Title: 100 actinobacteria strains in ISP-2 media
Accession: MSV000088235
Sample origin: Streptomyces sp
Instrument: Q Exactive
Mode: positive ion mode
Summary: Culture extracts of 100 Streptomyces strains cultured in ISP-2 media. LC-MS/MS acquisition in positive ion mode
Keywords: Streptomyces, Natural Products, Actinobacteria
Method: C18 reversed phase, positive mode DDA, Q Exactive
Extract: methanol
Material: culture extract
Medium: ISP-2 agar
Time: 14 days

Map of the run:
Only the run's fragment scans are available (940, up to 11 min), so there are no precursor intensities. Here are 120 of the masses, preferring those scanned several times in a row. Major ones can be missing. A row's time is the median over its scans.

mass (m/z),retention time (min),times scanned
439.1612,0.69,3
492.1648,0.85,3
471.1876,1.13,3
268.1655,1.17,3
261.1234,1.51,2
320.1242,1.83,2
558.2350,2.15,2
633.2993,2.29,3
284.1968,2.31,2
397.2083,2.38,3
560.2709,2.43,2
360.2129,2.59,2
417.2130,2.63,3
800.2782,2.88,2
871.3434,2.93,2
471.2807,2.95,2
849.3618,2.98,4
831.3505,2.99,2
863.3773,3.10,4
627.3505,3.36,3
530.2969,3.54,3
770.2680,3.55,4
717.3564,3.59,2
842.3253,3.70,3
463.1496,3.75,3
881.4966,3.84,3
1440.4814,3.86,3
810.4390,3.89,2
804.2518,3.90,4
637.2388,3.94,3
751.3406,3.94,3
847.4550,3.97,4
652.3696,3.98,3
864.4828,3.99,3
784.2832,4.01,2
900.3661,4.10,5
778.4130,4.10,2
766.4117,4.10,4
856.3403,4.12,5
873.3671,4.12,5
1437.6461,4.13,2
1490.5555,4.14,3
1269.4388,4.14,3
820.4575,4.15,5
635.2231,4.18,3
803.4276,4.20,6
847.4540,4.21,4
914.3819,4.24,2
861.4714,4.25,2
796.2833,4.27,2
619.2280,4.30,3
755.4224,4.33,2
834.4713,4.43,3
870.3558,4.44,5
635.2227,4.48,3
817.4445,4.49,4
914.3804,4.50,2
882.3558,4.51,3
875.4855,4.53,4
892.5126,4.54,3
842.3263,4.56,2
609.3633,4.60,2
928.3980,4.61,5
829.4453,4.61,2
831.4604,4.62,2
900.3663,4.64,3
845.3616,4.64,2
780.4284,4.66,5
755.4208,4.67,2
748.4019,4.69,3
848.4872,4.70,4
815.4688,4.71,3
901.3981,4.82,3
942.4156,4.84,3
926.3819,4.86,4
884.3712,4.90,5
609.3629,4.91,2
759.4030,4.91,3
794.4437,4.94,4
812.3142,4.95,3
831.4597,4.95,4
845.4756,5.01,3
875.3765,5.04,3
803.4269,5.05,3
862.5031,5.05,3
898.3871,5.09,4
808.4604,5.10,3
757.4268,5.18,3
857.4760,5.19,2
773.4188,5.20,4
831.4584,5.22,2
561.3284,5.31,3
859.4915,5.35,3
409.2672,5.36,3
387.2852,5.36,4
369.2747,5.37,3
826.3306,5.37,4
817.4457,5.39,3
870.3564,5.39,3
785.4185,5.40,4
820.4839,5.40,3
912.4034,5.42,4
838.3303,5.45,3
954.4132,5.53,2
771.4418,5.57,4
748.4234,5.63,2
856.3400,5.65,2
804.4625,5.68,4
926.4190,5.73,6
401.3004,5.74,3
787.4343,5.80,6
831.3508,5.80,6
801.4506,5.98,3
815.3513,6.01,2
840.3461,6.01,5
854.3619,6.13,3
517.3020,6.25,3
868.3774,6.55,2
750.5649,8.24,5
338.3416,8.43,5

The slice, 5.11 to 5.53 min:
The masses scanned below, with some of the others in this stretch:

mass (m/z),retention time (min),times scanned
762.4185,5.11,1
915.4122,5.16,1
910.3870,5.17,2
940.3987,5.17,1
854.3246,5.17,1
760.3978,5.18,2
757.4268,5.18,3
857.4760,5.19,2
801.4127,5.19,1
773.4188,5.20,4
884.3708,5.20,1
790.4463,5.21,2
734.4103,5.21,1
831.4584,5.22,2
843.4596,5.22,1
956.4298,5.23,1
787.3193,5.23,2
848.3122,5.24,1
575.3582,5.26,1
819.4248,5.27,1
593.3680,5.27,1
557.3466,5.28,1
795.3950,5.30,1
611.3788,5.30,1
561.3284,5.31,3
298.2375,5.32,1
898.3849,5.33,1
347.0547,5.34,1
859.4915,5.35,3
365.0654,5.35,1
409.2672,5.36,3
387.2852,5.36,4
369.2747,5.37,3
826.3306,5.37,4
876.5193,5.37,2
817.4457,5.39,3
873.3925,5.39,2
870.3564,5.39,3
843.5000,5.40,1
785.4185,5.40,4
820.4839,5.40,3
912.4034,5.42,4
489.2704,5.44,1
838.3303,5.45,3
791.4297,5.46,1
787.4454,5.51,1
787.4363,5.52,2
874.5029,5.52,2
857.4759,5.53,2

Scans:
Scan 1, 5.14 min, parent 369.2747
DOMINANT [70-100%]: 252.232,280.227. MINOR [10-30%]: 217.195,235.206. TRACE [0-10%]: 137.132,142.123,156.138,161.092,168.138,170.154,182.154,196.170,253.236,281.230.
C20H37N2O4+; most likely C20H36N2O4 as [M+H]+. No structure assigned. (p = 0.82).
Fragment ions: 137.132 C10H17+; 142.123 C8H16NO+; 156.138 C9H18NO+; 161.092 C6H13N2O3+; 168.138 C10H18NO+; 170.154 C10H20NO+; 182.154 C11H20NO+; 196.170 C12H22NO+; 217.195 C16H25+; 235.206 C16H27O+; 252.232 C16H30NO+; 280.227 C17H30NO2+ (loss of C3H7NO2)

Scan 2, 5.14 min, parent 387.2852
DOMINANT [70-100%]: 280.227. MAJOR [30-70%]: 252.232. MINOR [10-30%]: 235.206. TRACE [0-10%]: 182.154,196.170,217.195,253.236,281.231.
C20H39N2O5+; most likely C20H38N2O5 as [M+H]+. No structure assigned. (p = 0.92).
Candidates for C20H38N2O5 [M+H]+, with the chance of each: CCCCCCCCCCCC(O)CC(=O)NC(C)C(=O)NC(C)C(=O)O (in silico): 17%; not listed: 83%
Fragment ions: 182.154 C11H20NO+; 196.170 C12H22NO+; 235.206 C16H27O+; 252.232 C16H30NO+; 280.227 C17H30NO2+

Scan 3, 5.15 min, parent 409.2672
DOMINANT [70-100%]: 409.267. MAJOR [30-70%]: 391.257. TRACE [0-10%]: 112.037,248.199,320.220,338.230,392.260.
Appears at about the same time as scan 2, and together they fit one molecule, C20H38N2O5, as [M+H]+ there and [M+Na]+ here. The ion is then C20H38N2NaO5+.
Fragment ions: 112.037 C3H7NNaO2+; 248.199 C14H27NNaO+; 320.220 C17H31NNaO3+ (loss of C3H7NO2); 338.230 C17H33NNaO4+ (loss of C3H5NO); 391.257 C20H36N2NaO4+ (loss of H2O); 409.267 precursor

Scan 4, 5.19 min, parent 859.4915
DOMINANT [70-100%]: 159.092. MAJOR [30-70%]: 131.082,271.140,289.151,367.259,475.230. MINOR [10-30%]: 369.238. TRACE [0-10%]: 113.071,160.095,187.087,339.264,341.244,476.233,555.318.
Small ions: 159.092 C10H11N2+, 131.082 C5H11N2O2+, 113.071 C5H9N2O+.

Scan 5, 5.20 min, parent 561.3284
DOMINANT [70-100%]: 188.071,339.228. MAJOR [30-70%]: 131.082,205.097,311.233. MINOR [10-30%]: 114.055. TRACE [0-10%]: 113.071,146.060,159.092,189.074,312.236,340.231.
C29H45N4O7+; most likely C29H44N4O7 as [M+H]+. No structure assigned. (p = 0.98).
Fragment ions: 113.071 C5H9N2O+; 114.055 C5H8NO2+; 131.082 C5H11N2O2+; 146.060 C9H8NO+; 159.092 C10H11N2+; 188.071 C11H10NO2+; 205.097 C11H13N2O2+; 311.233 C17H31N2O3+; 339.228 C18H31N2O4+

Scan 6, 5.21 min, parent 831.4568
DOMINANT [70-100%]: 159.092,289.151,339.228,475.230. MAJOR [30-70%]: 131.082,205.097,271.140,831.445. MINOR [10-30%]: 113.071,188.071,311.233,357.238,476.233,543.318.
Small ions: 159.092 C10H11N2+, 131.082 C5H11N2O2+, 113.071 C5H9N2O+.

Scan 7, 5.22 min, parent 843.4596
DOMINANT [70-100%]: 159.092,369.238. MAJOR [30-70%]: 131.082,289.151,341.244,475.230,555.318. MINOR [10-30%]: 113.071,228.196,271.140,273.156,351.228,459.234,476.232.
Small ions: 159.092 C10H11N2+, 131.082 C5H11N2O2+, 113.071 C5H9N2O+.

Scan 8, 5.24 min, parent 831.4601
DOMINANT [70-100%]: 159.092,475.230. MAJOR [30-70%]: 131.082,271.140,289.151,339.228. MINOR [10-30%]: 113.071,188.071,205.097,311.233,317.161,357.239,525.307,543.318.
Small ions: 159.092 C10H11N2+, 131.082 C5H11N2O2+, 113.071 C5H9N2O+.

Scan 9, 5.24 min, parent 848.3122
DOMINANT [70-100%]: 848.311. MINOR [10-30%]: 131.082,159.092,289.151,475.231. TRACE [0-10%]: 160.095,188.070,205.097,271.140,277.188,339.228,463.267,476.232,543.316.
Small ions: 159.092 C10H11N2+, 131.082 C5H11N2O2+.

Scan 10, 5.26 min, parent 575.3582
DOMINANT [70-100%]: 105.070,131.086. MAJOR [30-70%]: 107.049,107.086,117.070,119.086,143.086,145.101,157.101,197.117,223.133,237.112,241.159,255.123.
Best ion formula, uncertain: C33H51O8+. (p = 0.59).
Fragment ions: 105.070 C8H9+; 107.049 C7H7O+; 107.086 C8H11+; 117.070 C9H9+; 119.086 C9H11+; 131.086 C10H11+; 143.086 C11H11+; 145.101 C11H13+; 157.101 C12H13+; 197.117 C11H17O3+; 223.133 C13H19O3+; 237.112 C13H17O4+; 241.159 C17H21O+; 255.123 C13H19O5+

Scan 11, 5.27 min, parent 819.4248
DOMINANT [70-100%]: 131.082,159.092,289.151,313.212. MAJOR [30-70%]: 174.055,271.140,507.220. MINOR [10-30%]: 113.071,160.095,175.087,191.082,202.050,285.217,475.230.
Small ions: 159.092 C10H11N2+, 131.082 C5H11N2O2+, 113.071 C5H9N2O+.

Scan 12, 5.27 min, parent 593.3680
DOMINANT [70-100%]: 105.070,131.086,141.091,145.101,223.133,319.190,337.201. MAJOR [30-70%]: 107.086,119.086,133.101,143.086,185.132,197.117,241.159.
Best ion formula, uncertain: C33H53O9+. (p = 0.89).
Fragment ions: 105.070 C8H9+; 107.086 C8H11+; 119.086 C9H11+; 131.086 C10H11+; 133.101 C10H13+; 141.091 C8H13O2+; 143.086 C11H11+; 145.101 C11H13+; 185.132 C14H17+; 197.117 C11H17O3+; 223.133 C13H19O3+; 241.159 C17H21O+; 319.190 C19H27O4+; 337.201 C19H29O5+

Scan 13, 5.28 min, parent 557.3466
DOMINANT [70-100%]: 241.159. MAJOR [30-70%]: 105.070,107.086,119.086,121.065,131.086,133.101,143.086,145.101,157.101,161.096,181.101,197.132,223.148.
Best ion formula, uncertain: C33H49O7+. (p = 0.57).
Fragment ions: 105.070 C8H9+; 107.086 C8H11+; 119.086 C9H11+; 121.065 C8H9O+; 131.086 C10H11+; 133.101 C10H13+; 143.086 C11H11+; 145.101 C11H13+; 157.101 C12H13+; 161.096 C11H13O+; 181.101 C14H13+; 197.132 C15H17+; 223.148 C17H19+; 241.159 C17H21O+

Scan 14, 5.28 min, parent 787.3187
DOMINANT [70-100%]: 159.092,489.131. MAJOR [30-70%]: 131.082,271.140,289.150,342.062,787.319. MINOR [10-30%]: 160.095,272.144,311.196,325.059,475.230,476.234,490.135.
Small ions: 159.092 C10H11N2+, 131.082 C5H11N2O2+.

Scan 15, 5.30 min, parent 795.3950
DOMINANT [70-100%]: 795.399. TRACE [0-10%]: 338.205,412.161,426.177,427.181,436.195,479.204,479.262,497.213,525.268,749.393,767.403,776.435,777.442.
Precursor loses CO to 767.403.

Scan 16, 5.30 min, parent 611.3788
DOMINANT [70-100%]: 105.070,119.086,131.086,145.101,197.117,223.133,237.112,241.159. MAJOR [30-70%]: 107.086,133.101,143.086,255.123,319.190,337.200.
C33H55O10+; most likely C33H54O10 as [M+H]+. No structure assigned. (p = 0.76). Class: Macrolides and analogues.
Candidates for C33H54O10 [M+H]+, with the chance of each: CCCCC1C(=O)OC(C)C(O)C=CC=CC=CC=CC=C(C)C(O)CC(O)CC(O)CC(O)CC(O)CC(O)CC1O: 45%; not listed: 55%
Fragment ions: 105.070 C8H9+; 107.086 C8H11+; 119.086 C9H11+; 131.086 C10H11+; 133.101 C10H13+; 143.086 C11H11+; 145.101 C11H13+; 197.117 C11H17O3+; 223.133 C13H19O3+; 237.112 C13H17O4+; 241.159 C17H21O+; 255.123 C13H19O5+; 319.190 C19H27O4+; 337.200 C19H29O5+

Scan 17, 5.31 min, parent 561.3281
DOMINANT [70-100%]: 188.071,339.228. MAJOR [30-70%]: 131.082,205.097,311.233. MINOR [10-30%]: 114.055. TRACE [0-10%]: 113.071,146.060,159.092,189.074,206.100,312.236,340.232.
C29H45N4O7+; most likely C29H44N4O7 as [M+H]+. No structure assigned. (p = 0.98).
Fragment ions: 113.071 C5H9N2O+; 114.055 C5H8NO2+; 131.082 C5H11N2O2+; 146.060 C9H8NO+; 159.092 C10H11N2+; 188.071 C11H10NO2+; 205.097 C11H13N2O2+; 311.233 C17H31N2O3+; 339.228 C18H31N2O4+

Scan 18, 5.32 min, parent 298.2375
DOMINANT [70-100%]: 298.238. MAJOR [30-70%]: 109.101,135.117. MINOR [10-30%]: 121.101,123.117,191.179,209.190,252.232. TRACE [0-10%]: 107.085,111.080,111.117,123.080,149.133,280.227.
The ion is C17H32NO3+. (p = 1.00).
Fragment ions: 107.085 C8H11+; 109.101 C8H13+; 111.080 C7H11O+; 111.117 C8H15+; 121.101 C9H13+; 123.080 C8H11O+; 123.117 C9H15+; 135.117 C10H15+; 149.133 C11H17+; 191.179 C14H23+; 209.190 C14H25O+ (loss of C3H7NO2); 252.232 C16H30NO+ (loss of CH2O2); 280.227 C17H30NO2+ (loss of H2O); 298.238 precursor

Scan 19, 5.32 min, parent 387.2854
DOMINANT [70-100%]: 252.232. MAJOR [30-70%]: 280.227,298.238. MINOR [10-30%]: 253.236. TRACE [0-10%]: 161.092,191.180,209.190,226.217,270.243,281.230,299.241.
C20H39N2O5+; most likely C20H38N2O5 as [M+H]+. No structure assigned. (p = 0.94).
Candidates for C20H38N2O5 [M+H]+, with the chance of each: CCCCCCCCCCCC(O)CC(=O)NC(C)C(=O)NC(C)C(=O)O (in silico): 17%; not listed: 83%
Fragment ions: 161.092 C6H13N2O3+; 191.180 C14H23+; 209.190 C14H25O+; 226.217 C14H28NO+; 252.232 C16H30NO+; 270.243 C16H32NO2+; 280.227 C17H30NO2+; 298.238 C17H32NO3+ (loss of C3H7NO2)

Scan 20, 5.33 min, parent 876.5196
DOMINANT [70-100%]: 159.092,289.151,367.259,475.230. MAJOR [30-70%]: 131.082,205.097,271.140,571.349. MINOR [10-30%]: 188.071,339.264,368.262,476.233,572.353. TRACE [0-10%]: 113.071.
Small ions: 159.092 C10H11N2+, 131.082 C5H11N2O2+, 113.071 C5H9N2O+.

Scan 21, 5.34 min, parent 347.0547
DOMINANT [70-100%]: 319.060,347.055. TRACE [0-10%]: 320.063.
Ranked ion formulas (unconfirmed): C12H15N2O8S+ 0.80. Top candidate: [M+H]+ of C12H14N2O8S. Precursor loses CO to 319.060.

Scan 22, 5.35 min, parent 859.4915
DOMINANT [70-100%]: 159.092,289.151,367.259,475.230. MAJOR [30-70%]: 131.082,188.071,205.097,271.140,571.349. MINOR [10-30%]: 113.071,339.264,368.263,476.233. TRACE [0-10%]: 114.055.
Small ions: 159.092 C10H11N2+, 131.082 C5H11N2O2+, 114.055 C5H8NO2+, 113.071 C5H9N2O+.

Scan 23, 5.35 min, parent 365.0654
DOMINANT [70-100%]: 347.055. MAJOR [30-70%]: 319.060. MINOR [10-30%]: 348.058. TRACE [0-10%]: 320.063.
The ion is C20H13O7+. (p = 0.98).
Fragment ions: 319.060 C19H11O5+ (loss of CH2O2); 347.055 C20H11O6+ (loss of H2O)

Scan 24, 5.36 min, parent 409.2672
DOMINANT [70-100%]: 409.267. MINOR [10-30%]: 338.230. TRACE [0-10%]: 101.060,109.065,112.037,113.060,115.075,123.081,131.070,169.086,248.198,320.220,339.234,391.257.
This mass peaks at the same time as that of scan 2, and the two masses fit one molecule, C20H38N2O5, as [M+H]+ there and [M+Na]+ here. That would make the ion C20H38N2NaO5+.
Fragment ions: 101.060 C5H9O2+; 109.065 C7H9O+; 112.037 C3H7NNaO2+; 113.060 C6H9O2+; 115.075 C6H11O2+; 123.081 C8H11O+; 131.070 C6H11O3+; 169.086 C9H13O3+; 248.198 C14H27NNaO+; 320.220 C17H31NNaO3+ (loss of C3H7NO2); 338.230 C17H33NNaO4+ (loss of C3H5NO); 391.257 C20H36N2NaO4+ (loss of H2O); 409.267 precursor

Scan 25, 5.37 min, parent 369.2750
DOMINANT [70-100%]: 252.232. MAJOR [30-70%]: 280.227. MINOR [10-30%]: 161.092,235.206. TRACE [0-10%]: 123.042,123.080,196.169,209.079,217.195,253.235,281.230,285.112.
C20H37N2O4+; most likely C20H36N2O4 as [M+H]+. No structure assigned. (p = 0.84).
Fragment ions: 123.080 C8H11O+; 161.092 C6H13N2O3+; 196.169 C12H22NO+; 217.195 C16H25+; 235.206 C16H27O+; 252.232 C16H30NO+; 280.227 C17H30NO2+ (loss of C3H7NO2)

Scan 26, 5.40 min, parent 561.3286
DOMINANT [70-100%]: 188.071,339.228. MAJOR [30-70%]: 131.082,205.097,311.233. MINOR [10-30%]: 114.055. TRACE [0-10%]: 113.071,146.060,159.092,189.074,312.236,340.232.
C29H45N4O7+; most likely C29H44N4O7 as [M+H]+. No structure assigned. (p = 0.98).
Fragment ions: 113.071 C5H9N2O+; 114.055 C5H8NO2+; 131.082 C5H11N2O2+; 146.060 C9H8NO+; 159.092 C10H11N2+; 188.071 C11H10NO2+; 205.097 C11H13N2O2+; 311.233 C17H31N2O3+; 339.228 C18H31N2O4+

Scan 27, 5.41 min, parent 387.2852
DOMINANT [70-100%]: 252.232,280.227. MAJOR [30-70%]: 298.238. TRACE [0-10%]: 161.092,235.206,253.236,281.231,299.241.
C20H39N2O5+; most likely C20H38N2O5 as [M+H]+. No structure assigned. (p = 0.95). Class: Carboxylic acids and derivatives.
Candidates for C20H38N2O5 [M+H]+, with the chance of each: CCCCCCCCCCCC(O)CC(=O)NC(C)C(=O)NC(C)C(=O)O (in silico): 17%; not listed: 83%
Fragment ions: 161.092 C6H13N2O3+; 235.206 C16H27O+; 252.232 C16H30NO+; 280.227 C17H30NO2+; 298.238 C17H32NO3+ (loss of C3H7NO2)

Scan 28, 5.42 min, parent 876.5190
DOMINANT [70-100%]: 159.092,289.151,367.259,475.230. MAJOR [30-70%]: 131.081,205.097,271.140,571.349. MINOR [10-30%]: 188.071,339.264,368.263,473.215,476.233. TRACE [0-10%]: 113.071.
Small ions: 159.092 C10H11N2+, 131.081 C5H11N2O2+, 113.071 C5H9N2O+.

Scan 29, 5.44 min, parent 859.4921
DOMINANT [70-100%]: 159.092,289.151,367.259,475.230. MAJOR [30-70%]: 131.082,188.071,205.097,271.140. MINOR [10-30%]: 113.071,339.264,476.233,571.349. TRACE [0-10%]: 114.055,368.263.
Small ions: 159.092 C10H11N2+, 131.082 C5H11N2O2+, 114.055 C5H8NO2+, 113.071 C5H9N2O+.

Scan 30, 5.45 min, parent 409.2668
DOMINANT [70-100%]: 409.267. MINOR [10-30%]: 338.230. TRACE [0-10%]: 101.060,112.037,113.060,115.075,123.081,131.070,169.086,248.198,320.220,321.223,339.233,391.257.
This mass peaks at the same time as that of scan 2, and the two masses fit one molecule, C20H38N2O5, as [M+H]+ there and [M+Na]+ here. That would make the ion C20H38N2NaO5+.
Fragment ions: 101.060 C5H9O2+; 112.037 C3H7NNaO2+; 113.060 C6H9O2+; 115.075 C6H11O2+; 123.081 C8H11O+; 131.070 C6H11O3+; 169.086 C9H13O3+; 248.198 C14H27NNaO+; 320.220 C17H31NNaO3+ (loss of C3H7NO2); 338.230 C17H33NNaO4+ (loss of C3H5NO); 391.257 C20H36N2NaO4+ (loss of H2O); 409.267 precursor

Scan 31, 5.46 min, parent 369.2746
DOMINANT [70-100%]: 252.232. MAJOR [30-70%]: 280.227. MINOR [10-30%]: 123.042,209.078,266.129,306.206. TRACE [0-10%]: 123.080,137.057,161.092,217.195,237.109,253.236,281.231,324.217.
C20H37N2O4+; most likely C20H36N2O4 as [M+H]+. No structure assigned. (p = 0.81).
Fragment ions: 123.080 C8H11O+; 161.092 C6H13N2O3+; 217.195 C16H25+; 252.232 C16H30NO+; 280.227 C17H30NO2+ (loss of C3H7NO2); 306.206 C18H28NO3+; 324.217 C18H30NO4+ (loss of C2H7N)

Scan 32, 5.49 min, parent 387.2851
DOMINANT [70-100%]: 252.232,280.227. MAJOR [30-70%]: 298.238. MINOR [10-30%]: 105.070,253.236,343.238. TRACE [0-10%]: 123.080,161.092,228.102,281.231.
C20H39N2O5+; most likely C20H38N2O5 as [M+H]+. No structure assigned. (p = 0.94).
Candidates for C20H38N2O5 [M+H]+, with the chance of each: CCCCCCCCCCCC(O)CC(=O)NC(C)C(=O)NC(C)C(=O)O (in silico): 17%; not listed: 83%
Fragment ions: 105.070 C8H9+; 123.080 C8H11O+; 161.092 C6H13N2O3+; 252.232 C16H30NO+; 280.227 C17H30NO2+; 298.238 C17H32NO3+ (loss of C3H7NO2)

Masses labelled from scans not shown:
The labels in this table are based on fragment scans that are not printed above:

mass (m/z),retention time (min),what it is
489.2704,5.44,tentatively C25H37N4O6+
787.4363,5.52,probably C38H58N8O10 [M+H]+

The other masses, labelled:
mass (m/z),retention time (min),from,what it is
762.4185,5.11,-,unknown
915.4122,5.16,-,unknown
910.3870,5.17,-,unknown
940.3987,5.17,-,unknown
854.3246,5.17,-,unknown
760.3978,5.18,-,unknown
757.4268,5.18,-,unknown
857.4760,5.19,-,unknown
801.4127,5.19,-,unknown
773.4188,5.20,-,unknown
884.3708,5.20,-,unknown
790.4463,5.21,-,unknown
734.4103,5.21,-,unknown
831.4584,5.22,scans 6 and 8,unknown
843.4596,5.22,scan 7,unknown
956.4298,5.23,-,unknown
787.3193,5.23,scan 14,unknown
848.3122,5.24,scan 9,unknown
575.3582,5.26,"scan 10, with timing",probably [M+H-2H2O]+ of the molecule that gives 611.3788 (C33H54O10)
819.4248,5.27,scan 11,unknown
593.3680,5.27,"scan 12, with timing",probably [M+H-H2O]+ of the molecule that gives 611.3788 (C33H54O10)
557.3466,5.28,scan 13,tentatively C33H49O7+
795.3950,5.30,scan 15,unknown
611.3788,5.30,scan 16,probably C33H54O10 [M+H]+
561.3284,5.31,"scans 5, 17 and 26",probably C29H44N4O7 [M+H]+
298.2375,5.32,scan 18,C17H32NO3+
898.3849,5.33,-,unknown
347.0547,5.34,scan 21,unknown
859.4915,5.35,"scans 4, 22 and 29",unknown
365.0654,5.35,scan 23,C20H13O7+
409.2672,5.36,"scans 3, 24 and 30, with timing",probably [M+Na]+ of the molecule that gives 387.2852 (C20H38N2O5)
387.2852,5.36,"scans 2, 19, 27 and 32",probably C20H38N2O5 [M+H]+
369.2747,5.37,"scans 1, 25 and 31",probably C20H36N2O4 [M+H]+
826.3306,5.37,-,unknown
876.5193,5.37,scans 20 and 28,unknown
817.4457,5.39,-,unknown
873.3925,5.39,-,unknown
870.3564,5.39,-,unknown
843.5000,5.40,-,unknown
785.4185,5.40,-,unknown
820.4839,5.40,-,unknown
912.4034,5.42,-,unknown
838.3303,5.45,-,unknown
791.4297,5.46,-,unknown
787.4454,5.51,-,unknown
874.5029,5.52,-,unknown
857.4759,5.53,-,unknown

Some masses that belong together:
- At 5.30 min, 3 masses probably come from one molecule, C33H54O10: 611.3788 [M+H]+, 593.3680 [M+H-H2O]+ and 575.3582 [M+H-2H2O]+.
- At 5.36 min, 2 masses probably come from one molecule, C20H38N2O5: 387.2852 [M+H]+ and 409.2672 [M+Na]+.